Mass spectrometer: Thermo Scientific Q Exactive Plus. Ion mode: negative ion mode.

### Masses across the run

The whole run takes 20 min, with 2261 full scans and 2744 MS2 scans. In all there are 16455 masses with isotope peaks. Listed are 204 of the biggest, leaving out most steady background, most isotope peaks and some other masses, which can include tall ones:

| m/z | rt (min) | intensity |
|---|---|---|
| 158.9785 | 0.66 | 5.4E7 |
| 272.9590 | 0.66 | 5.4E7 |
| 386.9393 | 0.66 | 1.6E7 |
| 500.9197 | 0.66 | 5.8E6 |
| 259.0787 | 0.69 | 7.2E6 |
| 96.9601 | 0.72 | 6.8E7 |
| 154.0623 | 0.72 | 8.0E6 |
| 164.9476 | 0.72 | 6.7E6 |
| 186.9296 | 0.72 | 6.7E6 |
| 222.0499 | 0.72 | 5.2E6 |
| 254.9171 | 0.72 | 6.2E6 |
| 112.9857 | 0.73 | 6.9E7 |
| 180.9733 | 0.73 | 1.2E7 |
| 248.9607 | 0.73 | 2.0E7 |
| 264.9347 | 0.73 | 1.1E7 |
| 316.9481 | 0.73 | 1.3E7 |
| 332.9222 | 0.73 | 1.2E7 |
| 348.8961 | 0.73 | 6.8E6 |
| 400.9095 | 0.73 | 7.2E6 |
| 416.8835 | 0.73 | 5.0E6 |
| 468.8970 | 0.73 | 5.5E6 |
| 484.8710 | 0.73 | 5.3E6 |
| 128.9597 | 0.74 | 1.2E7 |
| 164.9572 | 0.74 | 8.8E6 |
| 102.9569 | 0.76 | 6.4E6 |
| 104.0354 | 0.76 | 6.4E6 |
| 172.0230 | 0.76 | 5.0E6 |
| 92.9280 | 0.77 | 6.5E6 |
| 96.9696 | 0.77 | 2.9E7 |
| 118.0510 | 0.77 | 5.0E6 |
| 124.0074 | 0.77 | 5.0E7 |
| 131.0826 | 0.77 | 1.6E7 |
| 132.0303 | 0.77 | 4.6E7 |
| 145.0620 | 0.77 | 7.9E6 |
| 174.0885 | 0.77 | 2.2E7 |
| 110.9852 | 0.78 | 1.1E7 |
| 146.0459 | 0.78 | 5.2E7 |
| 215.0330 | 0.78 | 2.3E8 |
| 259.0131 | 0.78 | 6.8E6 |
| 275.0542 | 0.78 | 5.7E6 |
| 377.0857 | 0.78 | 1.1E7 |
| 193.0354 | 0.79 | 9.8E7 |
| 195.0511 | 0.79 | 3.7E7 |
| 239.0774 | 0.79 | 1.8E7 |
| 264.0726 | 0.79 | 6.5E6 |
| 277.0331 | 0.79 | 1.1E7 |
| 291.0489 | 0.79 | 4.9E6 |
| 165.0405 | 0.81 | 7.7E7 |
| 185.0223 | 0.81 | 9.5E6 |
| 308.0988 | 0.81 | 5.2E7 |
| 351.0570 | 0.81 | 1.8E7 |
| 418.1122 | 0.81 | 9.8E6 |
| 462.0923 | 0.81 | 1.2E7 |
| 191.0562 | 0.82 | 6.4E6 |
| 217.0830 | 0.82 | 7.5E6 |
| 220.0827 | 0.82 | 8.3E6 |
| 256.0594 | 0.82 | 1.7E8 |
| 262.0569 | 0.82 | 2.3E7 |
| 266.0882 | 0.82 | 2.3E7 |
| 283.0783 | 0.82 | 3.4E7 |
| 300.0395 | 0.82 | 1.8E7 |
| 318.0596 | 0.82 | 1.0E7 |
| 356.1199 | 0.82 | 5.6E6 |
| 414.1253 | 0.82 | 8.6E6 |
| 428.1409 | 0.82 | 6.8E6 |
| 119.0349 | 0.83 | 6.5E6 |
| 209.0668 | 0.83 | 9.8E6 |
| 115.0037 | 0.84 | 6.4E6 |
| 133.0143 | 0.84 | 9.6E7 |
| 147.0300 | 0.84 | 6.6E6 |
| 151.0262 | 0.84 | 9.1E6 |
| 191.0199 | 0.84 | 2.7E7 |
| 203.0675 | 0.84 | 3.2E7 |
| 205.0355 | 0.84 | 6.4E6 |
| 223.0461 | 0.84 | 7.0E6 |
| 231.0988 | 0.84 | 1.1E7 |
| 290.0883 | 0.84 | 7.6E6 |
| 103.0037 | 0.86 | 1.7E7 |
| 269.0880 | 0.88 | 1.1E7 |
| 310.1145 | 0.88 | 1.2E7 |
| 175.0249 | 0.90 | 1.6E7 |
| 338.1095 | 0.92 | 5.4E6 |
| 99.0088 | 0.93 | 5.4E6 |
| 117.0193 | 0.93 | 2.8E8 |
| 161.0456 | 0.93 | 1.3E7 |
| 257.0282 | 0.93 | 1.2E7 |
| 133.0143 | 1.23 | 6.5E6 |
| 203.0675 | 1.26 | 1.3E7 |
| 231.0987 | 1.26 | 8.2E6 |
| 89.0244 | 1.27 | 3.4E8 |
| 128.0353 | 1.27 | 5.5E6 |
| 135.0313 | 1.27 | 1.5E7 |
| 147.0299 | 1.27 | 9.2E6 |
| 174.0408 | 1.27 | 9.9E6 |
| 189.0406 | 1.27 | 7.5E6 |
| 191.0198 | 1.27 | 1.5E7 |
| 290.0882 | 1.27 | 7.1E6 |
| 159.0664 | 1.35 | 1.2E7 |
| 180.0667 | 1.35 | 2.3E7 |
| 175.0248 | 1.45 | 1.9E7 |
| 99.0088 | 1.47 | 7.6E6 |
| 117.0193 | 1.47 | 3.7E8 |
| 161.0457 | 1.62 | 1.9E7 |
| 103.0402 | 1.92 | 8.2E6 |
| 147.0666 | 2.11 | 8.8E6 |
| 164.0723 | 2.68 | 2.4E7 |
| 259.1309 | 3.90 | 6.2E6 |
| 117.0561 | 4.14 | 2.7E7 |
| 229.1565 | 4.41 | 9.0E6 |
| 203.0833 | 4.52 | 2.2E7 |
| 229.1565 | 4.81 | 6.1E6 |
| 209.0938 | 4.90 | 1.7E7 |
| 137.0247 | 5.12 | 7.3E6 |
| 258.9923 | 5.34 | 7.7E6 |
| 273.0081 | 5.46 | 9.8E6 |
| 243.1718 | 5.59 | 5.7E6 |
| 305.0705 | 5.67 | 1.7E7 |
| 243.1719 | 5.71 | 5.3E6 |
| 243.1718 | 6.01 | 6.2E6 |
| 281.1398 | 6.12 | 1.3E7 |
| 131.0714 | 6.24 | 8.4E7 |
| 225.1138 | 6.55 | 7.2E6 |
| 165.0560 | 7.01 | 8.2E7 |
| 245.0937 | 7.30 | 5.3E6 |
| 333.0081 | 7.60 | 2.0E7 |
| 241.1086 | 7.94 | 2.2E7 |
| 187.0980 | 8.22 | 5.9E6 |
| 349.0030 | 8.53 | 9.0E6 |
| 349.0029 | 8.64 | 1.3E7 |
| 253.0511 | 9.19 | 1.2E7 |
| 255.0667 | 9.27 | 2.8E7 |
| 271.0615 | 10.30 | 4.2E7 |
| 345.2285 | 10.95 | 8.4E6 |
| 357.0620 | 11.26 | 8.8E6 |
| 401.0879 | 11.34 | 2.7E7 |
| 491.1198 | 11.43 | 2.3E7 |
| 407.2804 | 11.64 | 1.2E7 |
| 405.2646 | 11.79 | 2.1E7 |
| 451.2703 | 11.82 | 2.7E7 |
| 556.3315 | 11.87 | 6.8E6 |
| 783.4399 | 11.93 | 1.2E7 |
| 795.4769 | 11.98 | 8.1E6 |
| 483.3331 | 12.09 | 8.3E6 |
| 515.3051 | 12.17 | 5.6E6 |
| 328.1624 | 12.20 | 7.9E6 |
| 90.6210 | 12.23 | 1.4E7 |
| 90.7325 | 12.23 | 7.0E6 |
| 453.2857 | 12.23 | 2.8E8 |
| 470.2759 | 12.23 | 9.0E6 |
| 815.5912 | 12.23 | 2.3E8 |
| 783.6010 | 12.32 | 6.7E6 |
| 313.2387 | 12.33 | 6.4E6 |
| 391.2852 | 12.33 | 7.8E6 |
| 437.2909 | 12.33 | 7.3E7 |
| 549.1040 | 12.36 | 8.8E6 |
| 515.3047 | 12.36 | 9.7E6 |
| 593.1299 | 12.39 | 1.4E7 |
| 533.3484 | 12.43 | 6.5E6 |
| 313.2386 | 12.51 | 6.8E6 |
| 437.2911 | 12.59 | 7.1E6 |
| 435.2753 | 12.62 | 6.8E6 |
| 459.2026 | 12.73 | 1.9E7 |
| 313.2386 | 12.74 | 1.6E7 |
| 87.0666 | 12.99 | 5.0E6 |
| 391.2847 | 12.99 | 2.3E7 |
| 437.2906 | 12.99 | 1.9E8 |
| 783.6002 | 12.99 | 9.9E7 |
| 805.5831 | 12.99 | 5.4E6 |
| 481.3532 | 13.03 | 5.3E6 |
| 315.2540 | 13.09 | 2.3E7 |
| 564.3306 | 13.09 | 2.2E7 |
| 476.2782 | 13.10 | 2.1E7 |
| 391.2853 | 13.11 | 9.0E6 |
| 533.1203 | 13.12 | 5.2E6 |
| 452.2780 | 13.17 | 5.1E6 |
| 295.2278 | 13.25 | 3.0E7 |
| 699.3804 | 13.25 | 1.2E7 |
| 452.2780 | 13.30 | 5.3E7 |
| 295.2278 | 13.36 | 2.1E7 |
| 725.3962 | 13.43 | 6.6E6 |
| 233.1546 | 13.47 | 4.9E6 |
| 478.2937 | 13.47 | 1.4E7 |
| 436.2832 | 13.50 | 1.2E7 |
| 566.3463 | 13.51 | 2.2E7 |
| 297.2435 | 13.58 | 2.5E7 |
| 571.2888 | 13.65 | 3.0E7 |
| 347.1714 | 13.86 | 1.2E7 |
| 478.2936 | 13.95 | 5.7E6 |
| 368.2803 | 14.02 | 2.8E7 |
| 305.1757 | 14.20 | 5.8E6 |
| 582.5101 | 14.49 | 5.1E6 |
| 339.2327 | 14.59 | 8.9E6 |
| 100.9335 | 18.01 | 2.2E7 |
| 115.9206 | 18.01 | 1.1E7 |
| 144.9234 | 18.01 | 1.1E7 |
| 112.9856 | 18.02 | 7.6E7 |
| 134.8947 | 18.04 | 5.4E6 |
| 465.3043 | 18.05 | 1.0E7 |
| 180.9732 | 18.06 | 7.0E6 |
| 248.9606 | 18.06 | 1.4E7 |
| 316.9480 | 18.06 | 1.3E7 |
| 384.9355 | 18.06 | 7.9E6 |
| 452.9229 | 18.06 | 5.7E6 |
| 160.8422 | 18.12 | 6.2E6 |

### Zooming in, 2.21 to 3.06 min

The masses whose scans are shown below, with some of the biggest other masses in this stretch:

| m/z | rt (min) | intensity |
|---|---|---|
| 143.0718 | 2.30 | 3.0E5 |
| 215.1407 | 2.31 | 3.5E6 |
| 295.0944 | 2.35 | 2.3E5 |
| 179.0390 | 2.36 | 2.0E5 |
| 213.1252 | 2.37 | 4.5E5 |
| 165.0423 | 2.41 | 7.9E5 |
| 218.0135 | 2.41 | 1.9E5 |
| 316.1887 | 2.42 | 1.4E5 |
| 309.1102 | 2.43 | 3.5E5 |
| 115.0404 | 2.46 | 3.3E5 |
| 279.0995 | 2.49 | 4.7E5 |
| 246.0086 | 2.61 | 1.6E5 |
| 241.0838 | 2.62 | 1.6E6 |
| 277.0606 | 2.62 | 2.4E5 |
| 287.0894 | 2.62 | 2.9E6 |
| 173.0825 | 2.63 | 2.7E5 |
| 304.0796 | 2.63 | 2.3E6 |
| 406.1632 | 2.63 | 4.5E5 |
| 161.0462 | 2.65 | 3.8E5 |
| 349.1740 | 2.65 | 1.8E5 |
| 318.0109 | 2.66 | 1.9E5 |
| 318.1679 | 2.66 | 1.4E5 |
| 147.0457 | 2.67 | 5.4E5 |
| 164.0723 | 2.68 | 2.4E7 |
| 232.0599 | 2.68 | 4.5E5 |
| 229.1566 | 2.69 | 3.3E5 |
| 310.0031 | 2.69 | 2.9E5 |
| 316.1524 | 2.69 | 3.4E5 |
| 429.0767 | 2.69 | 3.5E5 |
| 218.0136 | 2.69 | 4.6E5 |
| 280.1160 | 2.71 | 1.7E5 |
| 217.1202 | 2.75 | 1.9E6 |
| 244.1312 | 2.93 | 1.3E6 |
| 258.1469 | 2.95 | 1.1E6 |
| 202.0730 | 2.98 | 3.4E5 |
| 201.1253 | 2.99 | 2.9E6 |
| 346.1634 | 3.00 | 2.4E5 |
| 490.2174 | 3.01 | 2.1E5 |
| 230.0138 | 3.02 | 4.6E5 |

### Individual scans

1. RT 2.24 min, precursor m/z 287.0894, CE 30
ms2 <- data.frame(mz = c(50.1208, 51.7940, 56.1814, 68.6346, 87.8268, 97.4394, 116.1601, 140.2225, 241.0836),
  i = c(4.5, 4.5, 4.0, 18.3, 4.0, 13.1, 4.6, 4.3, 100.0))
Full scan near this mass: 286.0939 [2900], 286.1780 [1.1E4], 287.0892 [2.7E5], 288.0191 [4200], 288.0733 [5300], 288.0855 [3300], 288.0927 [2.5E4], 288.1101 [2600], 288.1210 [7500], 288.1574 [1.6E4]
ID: Ion formula C11H15N2O7-; adduct and structure open. A better scan would help confirm this.
Peak formulas, by exact mass: 241.0836 C10H13N2O5- (CH2O2 lost)

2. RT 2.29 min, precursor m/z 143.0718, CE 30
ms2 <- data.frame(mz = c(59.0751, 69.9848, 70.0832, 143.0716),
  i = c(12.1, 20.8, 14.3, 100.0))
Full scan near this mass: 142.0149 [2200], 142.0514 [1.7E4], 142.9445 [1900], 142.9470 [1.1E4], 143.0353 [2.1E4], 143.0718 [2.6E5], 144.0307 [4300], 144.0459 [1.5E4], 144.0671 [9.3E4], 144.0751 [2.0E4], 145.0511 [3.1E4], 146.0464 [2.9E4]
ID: Ion formula probably C7H11O3-.

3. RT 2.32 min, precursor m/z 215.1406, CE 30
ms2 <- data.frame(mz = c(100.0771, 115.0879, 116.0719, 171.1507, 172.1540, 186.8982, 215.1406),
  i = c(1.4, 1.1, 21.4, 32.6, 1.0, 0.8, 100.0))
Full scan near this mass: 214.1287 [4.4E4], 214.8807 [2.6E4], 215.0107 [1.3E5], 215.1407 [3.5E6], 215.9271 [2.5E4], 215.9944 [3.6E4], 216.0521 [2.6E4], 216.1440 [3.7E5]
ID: Likely Valylvaline, CC(C)C(N)C(=O)NC(C(=O)O)C(C)C or a close isomer (C10H20N2O3, [M-H]-). Likely class: Carboxylic acids and derivatives.
Peak formulas, by exact mass: 100.0771 C5H10NO- | 116.0719 C5H10NO2- (C5H9NO lost) | 171.1507 C9H19N2O- (CO2 lost) | 215.1406 precursor

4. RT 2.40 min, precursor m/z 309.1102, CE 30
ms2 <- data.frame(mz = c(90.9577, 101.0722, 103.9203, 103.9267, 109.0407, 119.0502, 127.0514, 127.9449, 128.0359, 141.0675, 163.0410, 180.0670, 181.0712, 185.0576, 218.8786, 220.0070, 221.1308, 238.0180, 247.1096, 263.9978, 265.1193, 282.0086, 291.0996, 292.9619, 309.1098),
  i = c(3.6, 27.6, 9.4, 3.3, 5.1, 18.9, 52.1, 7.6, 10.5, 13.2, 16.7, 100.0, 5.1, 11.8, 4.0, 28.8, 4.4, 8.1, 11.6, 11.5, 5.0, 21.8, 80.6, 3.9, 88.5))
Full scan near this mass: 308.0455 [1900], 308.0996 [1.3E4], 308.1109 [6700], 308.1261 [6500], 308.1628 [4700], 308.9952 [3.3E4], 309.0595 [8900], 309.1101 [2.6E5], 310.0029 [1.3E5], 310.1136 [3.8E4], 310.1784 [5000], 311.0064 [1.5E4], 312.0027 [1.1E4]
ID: Likely alpha-Glutamyl-Tyrosine, NC(CCC(=O)O)C(=O)NC(Cc1ccc(O)cc1)C(=O)O or a close isomer (C14H18N2O6, [M-H]-).
Peak formulas, by exact mass: 101.0722 C4H9N2O- | 109.0407 C5H5N2O- | 119.0502 C8H7O- | 127.0514 C5H7N2O2- | 128.0359 C5H6NO3- | 141.0675 C6H9N2O2- | 163.0410 C9H7O3- | 180.0670 C9H10NO3- | 185.0576 C7H9N2O4- | 221.1308 C12H17N2O2- (C2O4 lost) | 247.1096 C13H15N2O3- (CH2O3 lost) | 265.1193 C13H17N2O4- (CO2 lost) | 291.0996 C14H15N2O5- (H2O lost) | 309.1098 precursor

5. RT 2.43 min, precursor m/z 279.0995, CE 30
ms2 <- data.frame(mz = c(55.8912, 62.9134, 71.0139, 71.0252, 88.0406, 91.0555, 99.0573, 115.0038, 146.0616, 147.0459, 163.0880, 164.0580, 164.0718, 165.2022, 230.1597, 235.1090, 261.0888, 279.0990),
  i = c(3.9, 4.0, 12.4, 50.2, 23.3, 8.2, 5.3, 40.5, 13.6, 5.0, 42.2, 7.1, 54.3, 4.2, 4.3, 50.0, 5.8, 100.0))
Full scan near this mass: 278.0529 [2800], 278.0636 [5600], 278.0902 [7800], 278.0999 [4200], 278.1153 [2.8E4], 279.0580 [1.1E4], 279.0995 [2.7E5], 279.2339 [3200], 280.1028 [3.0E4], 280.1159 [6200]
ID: Likely H-phe-asp-oh, NC(Cc1ccccc1)C(=O)NC(CC(=O)O)C(=O)O or a close isomer (C13H16N2O5, [M-H]-). Likely class: Carboxylic acids and derivatives.
Peak formulas, by exact mass: 71.0139 C3H3O2- | 71.0252 C2H3N2O- | 88.0406 C3H6NO2- | 91.0555 C7H7- | 99.0573 C4H7N2O- | 115.0038 C4H3O4- | 146.0616 C9H8NO- | 147.0459 C9H7O2- | 163.0880 C9H11N2O- | 164.0718 C9H10NO2- | 235.1090 C12H15N2O3- (CO2 lost) | 261.0888 C13H13N2O4- (H2O lost) | 279.0990 precursor

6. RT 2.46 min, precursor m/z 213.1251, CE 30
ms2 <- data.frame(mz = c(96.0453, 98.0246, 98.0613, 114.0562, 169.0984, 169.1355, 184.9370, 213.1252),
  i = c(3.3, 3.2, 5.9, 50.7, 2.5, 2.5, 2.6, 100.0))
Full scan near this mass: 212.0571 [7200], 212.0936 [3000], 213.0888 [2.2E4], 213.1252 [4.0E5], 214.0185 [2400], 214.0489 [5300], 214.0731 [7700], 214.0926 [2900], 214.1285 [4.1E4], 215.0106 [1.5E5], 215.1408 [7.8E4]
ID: Ion C10H17N2O3-, likely [M-H]- of C10H18N2O3; structure open.
Peak formulas, by exact mass: 96.0453 C5H6NO- | 98.0246 C4H4NO2- | 98.0613 C5H8NO- | 114.0562 C5H8NO2- (C5H9NO lost) | 169.0984 C8H13N2O2- (C2H4O lost) | 169.1355 C9H17N2O- (CO2 lost) | 213.1252 precursor
Candidates for C10H18N2O3 [M-H]-, with the chance of each: Valylproline, CC(C)C(N)C(=O)N1CCCC1C(=O)O: 0.26 | something else: 0.74

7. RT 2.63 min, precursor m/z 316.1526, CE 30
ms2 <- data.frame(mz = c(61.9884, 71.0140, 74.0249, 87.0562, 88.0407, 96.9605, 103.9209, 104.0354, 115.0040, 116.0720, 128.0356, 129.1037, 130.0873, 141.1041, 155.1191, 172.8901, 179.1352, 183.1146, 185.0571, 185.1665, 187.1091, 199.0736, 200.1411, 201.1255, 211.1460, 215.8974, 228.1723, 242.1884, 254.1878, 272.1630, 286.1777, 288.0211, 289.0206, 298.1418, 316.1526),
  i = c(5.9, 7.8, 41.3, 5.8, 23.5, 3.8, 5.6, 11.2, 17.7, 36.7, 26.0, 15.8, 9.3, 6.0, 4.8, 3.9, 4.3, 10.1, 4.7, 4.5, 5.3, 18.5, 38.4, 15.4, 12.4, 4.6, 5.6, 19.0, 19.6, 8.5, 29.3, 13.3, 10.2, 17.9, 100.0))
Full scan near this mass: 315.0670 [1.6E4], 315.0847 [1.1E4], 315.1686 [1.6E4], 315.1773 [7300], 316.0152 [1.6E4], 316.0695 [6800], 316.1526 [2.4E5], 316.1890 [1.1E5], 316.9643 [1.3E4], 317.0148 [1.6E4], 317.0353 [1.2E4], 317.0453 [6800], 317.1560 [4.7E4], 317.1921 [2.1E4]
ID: Ion formula C13H22N3O6-; adduct and structure open.
Peak formulas, by exact mass: 71.0140 C3H3O2- | 74.0249 C2H4NO2- | 87.0562 C3H7N2O- | 88.0407 C3H6NO2- | 104.0354 C3H6NO3- | 115.0040 C4H3O4- | 116.0720 C5H10NO2- | 128.0356 C5H6NO3- | 129.1037 C6H13N2O- | 130.0873 C6H12NO2- | 141.1041 C7H13N2O- | 155.1191 C8H15N2O- | 183.1146 C9H15N2O2- | 185.0571 C7H9N2O4- | 185.1665 C10H21N2O- | 187.1091 C8H15N2O3- | 200.1411 C9H18N3O2- | 201.1255 C9H17N2O3- | 211.1460 C11H19N2O2- | 228.1723 C11H22N3O2- (C2O4 lost) | 272.1630 C12H22N3O4- (CO2 lost) | 298.1418 C13H20N3O5- (H2O lost) | 316.1526 precursor

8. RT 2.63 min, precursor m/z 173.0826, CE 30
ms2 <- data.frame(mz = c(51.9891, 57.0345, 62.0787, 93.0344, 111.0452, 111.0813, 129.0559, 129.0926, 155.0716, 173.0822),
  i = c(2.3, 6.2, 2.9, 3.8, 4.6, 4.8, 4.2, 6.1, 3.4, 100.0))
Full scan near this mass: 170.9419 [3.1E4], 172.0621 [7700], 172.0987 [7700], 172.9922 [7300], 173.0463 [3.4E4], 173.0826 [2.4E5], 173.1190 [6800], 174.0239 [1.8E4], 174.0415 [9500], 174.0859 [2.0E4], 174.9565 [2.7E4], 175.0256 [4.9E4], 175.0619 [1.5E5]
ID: Ion C8H13O4-, likely [M-H]- of C8H14O4; structure open.
Peak formulas, by exact mass: 57.0345 C3H5O- | 93.0344 C6H5O- | 111.0452 C6H7O2- (C2H6O2 lost) | 111.0813 C7H11O- (CH2O3 lost) | 129.0559 C6H9O3- (C2H4O lost) | 129.0926 C7H13O2- (CO2 lost) | 155.0716 C8H11O3- (H2O lost) | 173.0822 precursor

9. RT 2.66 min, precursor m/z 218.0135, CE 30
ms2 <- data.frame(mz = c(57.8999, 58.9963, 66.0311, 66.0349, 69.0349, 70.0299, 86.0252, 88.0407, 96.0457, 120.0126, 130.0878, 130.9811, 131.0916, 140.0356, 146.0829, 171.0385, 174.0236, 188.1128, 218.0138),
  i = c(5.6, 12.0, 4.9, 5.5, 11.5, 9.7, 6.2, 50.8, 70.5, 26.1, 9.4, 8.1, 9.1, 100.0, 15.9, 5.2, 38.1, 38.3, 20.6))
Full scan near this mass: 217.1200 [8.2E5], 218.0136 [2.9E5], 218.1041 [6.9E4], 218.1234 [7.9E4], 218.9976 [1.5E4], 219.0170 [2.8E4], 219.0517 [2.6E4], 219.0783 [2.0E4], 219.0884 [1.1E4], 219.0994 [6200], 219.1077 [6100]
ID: Ion C7H8NO5S-, likely [M-H]- of C7H9NO5S; structure open.
Peak formulas, by exact mass: 58.9963 C2H3S- | 66.0349 C4H4N- | 69.0349 C4H5O- | 70.0299 C3H4NO- | 86.0252 C3H4NO2- | 88.0407 C3H6NO2- | 96.0457 C5H6NO- | 120.0126 C3H6NO2S- (C4H2O3 lost) | 130.9811 C4H3O3S- (C3H5NO2 lost) | 140.0356 C6H6NO3- (CH2O2S lost) | 174.0236 C6H8NO3S- (CO2 lost) | 218.0138 precursor

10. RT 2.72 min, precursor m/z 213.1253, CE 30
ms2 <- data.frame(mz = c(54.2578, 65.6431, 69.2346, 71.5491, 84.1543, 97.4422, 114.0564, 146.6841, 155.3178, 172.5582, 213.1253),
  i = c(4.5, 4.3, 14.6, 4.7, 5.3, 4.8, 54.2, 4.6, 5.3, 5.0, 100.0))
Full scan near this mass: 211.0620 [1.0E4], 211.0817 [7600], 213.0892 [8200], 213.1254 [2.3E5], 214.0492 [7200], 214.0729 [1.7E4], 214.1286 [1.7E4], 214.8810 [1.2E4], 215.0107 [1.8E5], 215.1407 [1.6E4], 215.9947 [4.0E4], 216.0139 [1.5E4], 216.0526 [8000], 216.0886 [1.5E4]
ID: Ion C10H17N2O3-, likely [M-H]- of C10H18N2O3; structure open. A better scan would help confirm this.
Peak formulas, by exact mass: 114.0564 C5H8NO2- (C5H9NO lost) | 213.1253 precursor

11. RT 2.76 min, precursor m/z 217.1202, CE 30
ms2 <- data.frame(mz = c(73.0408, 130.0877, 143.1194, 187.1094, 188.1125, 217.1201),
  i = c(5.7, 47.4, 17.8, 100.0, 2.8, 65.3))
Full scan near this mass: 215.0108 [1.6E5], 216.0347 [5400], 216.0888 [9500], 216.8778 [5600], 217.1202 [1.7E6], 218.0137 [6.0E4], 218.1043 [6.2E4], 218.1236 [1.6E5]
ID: Likely Serylleucine, CC(C)CC(NC(=O)C(N)CO)C(=O)O or a close isomer (C9H18N2O4, [M-H]-). Likely class: Carboxylic acids and derivatives.
Peak formulas, by exact mass: 73.0408 C2H5N2O- | 130.0877 C6H12NO2- (C3H5NO2 lost) | 143.1194 C7H15N2O- (C2H2O3 lost) | 187.1094 C8H15N2O3- (CH2O lost) | 217.1201 precursor
Candidates for C9H18N2O4 [M-H]-, with the chance of each: Serylleucine, CC(C)CC(NC(=O)C(N)CO)C(=O)O: 0.34 | Ser-Ile, CCC(C)C(NC(=O)C(N)CO)C(=O)O: 0.12 | something else: 0.54

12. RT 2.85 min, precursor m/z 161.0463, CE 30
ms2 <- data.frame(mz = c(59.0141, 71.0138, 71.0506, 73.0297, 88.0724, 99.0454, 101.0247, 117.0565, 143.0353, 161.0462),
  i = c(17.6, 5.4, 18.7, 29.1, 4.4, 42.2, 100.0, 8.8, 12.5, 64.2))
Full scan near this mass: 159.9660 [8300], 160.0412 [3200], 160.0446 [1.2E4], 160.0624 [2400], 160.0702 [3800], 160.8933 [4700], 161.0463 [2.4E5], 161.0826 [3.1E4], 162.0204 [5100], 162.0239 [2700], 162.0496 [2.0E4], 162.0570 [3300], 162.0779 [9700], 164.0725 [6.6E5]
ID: Ion formula C6H9O5-; adduct and structure open.
Peak formulas, by exact mass: 59.0141 C2H3O2- | 71.0138 C3H3O2- (C3H6O3 lost) | 71.0506 C4H7O- (C2H2O4 lost) | 73.0297 C3H5O2- (C3H4O3 lost) | 99.0454 C5H7O2- (CH2O3 lost) | 101.0247 C4H5O3- (C2H4O2 lost) | 117.0565 C5H9O3- (CO2 lost) | 143.0353 C6H7O4- (H2O lost) | 161.0462 precursor

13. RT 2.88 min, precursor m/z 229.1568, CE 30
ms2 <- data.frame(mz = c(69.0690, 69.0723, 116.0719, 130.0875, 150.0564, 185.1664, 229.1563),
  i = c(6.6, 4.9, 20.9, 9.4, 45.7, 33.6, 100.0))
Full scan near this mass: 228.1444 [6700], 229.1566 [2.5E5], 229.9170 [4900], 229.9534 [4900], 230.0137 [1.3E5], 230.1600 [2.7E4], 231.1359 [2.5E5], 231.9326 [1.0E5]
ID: Ion C11H21N2O3-, likely [M-H]- of C11H22N2O3; structure open.
Peak formulas, by exact mass: 116.0719 C5H10NO2- | 130.0875 C6H12NO2- (C5H9NO lost) | 185.1664 C10H21N2O- (CO2 lost) | 229.1563 precursor
Candidates for C11H22N2O3 [M-H]-, with the chance of each: Leucylvaline, CC(C)CC(N)C(=O)NC(C(=O)O)C(C)C: 0.12 | H-Ile-Val-OH, CCC(C)C(N)C(=O)NC(C(=O)O)C(C)C: 0.04 | something else: 0.84

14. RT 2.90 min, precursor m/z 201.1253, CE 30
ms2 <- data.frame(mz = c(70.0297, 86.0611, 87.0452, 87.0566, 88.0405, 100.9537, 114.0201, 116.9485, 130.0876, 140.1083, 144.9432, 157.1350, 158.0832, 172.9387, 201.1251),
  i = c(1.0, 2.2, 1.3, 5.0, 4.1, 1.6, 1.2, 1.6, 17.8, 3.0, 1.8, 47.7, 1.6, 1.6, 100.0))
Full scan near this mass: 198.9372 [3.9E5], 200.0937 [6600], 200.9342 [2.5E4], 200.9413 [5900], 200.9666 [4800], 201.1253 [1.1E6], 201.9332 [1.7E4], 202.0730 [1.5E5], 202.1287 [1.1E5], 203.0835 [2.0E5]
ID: Ion C9H17N2O3-, likely [M-H]- of C9H18N2O3; structure open.
Peak formulas, by exact mass: 86.0611 C4H8NO- | 87.0566 C3H7N2O- | 88.0405 C3H6NO2- | 130.0876 C6H12NO2- (C3H5NO lost) | 140.1083 C8H14NO- (CH3NO2 lost) | 157.1350 C8H17N2O- (CO2 lost) | 201.1251 precursor
Candidates for C9H18N2O3 [M-H]-, with the chance of each: Ala-Ile, CCC(C)C(NC(=O)C(C)N)C(=O)O: 0.16 | Ala-Leu, CC(C)CC(NC(=O)C(C)N)C(=O)O: 0.13 | something else: 0.71

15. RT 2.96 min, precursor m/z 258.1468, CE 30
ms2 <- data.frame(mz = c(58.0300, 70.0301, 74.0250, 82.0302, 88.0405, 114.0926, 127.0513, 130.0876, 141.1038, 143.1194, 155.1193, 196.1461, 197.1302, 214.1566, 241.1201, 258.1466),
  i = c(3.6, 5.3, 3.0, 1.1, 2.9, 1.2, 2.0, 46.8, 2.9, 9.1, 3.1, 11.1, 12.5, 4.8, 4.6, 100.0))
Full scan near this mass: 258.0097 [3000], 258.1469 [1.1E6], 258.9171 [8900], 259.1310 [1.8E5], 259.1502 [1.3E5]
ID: Ion C11H20N3O4-, likely [M-H]- of C11H21N3O4; structure open.
Peak formulas, by exact mass: 58.0300 C2H4NO- | 70.0301 C3H4NO- | 74.0250 C2H4NO2- | 88.0405 C3H6NO2- | 127.0513 C5H7N2O2- | 130.0876 C6H12NO2- | 141.1038 C7H13N2O- | 143.1194 C7H15N2O- | 155.1193 C8H15N2O- | 196.1461 C10H18N3O- (CH2O3 lost) | 197.1302 C10H17N2O2- (CH3NO2 lost) | 214.1566 C10H20N3O2- (CO2 lost) | 241.1201 C11H17N2O4- (NH3 lost) | 258.1466 precursor

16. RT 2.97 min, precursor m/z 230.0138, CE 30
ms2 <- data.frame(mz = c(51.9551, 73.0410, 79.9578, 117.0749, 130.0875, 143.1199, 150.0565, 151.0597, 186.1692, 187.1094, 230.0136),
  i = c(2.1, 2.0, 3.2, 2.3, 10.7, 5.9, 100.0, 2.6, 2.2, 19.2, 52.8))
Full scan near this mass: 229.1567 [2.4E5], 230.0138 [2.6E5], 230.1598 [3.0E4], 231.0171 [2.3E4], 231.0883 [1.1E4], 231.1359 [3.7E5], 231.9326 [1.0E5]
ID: [M-H]- of C8H9NO5S; a weak lead is Paracetamol sulfate, CC(=O)Nc1ccc(OS(=O)(=O)O)cc1 or something close to it.
Peak formulas, by exact mass: 150.0565 C8H8NO2- (SO3 lost) | 230.0136 precursor
Candidates for C8H9NO5S [M-H]-, with the chance of each: Paracetamol sulfate, CC(=O)Nc1ccc(OS(=O)(=O)O)cc1: 0.39 | something else: 0.61

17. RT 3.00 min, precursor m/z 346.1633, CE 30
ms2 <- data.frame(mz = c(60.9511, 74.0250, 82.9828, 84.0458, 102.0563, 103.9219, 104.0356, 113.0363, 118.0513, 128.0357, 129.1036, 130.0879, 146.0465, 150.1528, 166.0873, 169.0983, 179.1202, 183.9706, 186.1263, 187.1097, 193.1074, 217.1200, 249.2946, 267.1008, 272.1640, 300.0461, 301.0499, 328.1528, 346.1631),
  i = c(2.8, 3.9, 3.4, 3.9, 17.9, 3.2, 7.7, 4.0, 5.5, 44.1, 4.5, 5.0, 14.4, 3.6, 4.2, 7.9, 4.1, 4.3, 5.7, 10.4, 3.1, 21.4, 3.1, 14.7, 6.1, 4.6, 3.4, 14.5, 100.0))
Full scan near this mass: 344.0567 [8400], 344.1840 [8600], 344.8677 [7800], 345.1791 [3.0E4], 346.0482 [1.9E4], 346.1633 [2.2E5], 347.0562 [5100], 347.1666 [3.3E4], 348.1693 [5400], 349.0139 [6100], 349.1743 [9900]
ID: Ion C14H24N3O7-, likely [M-H]- of C14H25N3O7; structure open.
Peak formulas, by exact mass: 74.0250 C2H4NO2- | 84.0458 C4H6NO- | 102.0563 C4H8NO2- | 104.0356 C3H6NO3- | 113.0363 C4H5N2O2- | 118.0513 C4H8NO3- | 128.0357 C5H6NO3- | 129.1036 C6H13N2O- | 130.0879 C6H12NO2- | 146.0465 C5H8NO4- | 166.0873 C9H12NO2- | 169.0983 C8H13N2O2- | 187.1097 C8H15N2O3- | 193.1074 C8H17O5- | 217.1200 C9H17N2O4- | 328.1528 C14H22N3O6- (H2O lost) | 346.1631 precursor

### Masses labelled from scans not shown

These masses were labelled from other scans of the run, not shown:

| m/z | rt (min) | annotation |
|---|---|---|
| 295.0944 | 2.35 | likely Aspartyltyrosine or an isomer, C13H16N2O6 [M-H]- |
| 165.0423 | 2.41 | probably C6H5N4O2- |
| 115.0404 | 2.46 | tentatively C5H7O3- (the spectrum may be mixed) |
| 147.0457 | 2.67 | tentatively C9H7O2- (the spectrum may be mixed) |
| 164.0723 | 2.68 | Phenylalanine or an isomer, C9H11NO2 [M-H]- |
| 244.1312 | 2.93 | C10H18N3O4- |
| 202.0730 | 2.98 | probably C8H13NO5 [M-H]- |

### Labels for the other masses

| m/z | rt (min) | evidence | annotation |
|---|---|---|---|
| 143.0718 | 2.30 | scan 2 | tentatively C7H11O3- |
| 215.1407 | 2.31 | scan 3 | likely Valylvaline or an isomer, C10H20N2O3 [M-H]- |
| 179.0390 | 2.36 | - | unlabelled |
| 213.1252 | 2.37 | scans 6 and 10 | probably C10H18N2O3 [M-H]- |
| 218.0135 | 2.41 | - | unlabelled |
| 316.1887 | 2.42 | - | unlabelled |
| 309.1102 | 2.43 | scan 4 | likely alpha-Glutamyl-Tyrosine or an isomer, C14H18N2O6 [M-H]- |
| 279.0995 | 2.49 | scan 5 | likely H-phe-asp-oh or an isomer, C13H16N2O5 [M-H]- |
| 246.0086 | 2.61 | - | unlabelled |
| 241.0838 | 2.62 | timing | probably [M-H]- of the molecule that gives 287.0894 (C10H14N2O5) |
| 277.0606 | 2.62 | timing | probably [M+Cl]- of the molecule that gives 287.0894 (C10H14N2O5) |
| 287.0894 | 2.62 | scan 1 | probably C11H15N2O7-, which with 241.0838, 277.0606 and 304.0796 fits [M+HCOO]- of C10H14N2O5 |
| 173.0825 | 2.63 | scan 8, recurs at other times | probably C8H14O4 [M-H]- (perhaps background, or a peak's tail) |
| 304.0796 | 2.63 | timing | probably [M+NO3]- of the molecule that gives 287.0894 (C10H14N2O5) |
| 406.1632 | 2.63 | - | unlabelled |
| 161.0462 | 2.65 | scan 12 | C6H9O5- |
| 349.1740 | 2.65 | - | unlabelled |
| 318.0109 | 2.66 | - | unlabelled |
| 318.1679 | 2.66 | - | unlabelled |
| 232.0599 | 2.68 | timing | probably [M-H+HCOONa]- of the molecule that gives 164.0723 (Phenylalanine or an isomer) |
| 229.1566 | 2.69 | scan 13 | probably C11H22N2O3 [M-H]- |
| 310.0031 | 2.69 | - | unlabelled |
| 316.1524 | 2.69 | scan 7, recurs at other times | C13H22N3O6- (perhaps background, or a peak's tail) |
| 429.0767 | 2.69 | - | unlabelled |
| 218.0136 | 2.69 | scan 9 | probably C7H9NO5S [M-H]- |
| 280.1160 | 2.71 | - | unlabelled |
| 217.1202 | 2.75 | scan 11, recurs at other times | likely Serylleucine or an isomer, C9H18N2O4 [M-H]- (perhaps background, or a peak's tail) |
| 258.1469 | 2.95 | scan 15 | probably C11H21N3O4 [M-H]- |
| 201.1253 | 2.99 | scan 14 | probably C9H18N2O3 [M-H]- |
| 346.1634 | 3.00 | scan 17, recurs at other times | probably C14H25N3O7 [M-H]- (perhaps background, or a peak's tail) |
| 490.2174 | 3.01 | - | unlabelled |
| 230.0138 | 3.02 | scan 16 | tentatively Paracetamol sulfate or an isomer, C8H9NO5S [M-H]- |

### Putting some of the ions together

- At 2.62 min, 4 masses probably come from one molecule, C10H14N2O5: 287.0894 [M+HCOO]-, 241.0838 [M-H]-, 277.0606 [M+Cl]- and 304.0796 [M+NO3]-.
- At 2.68 min, 2 masses probably come from one molecule, Phenylalanine or an isomer (C9H11NO2): 164.0723 [M-H]- and 232.0599 [M-H+HCOONa]-.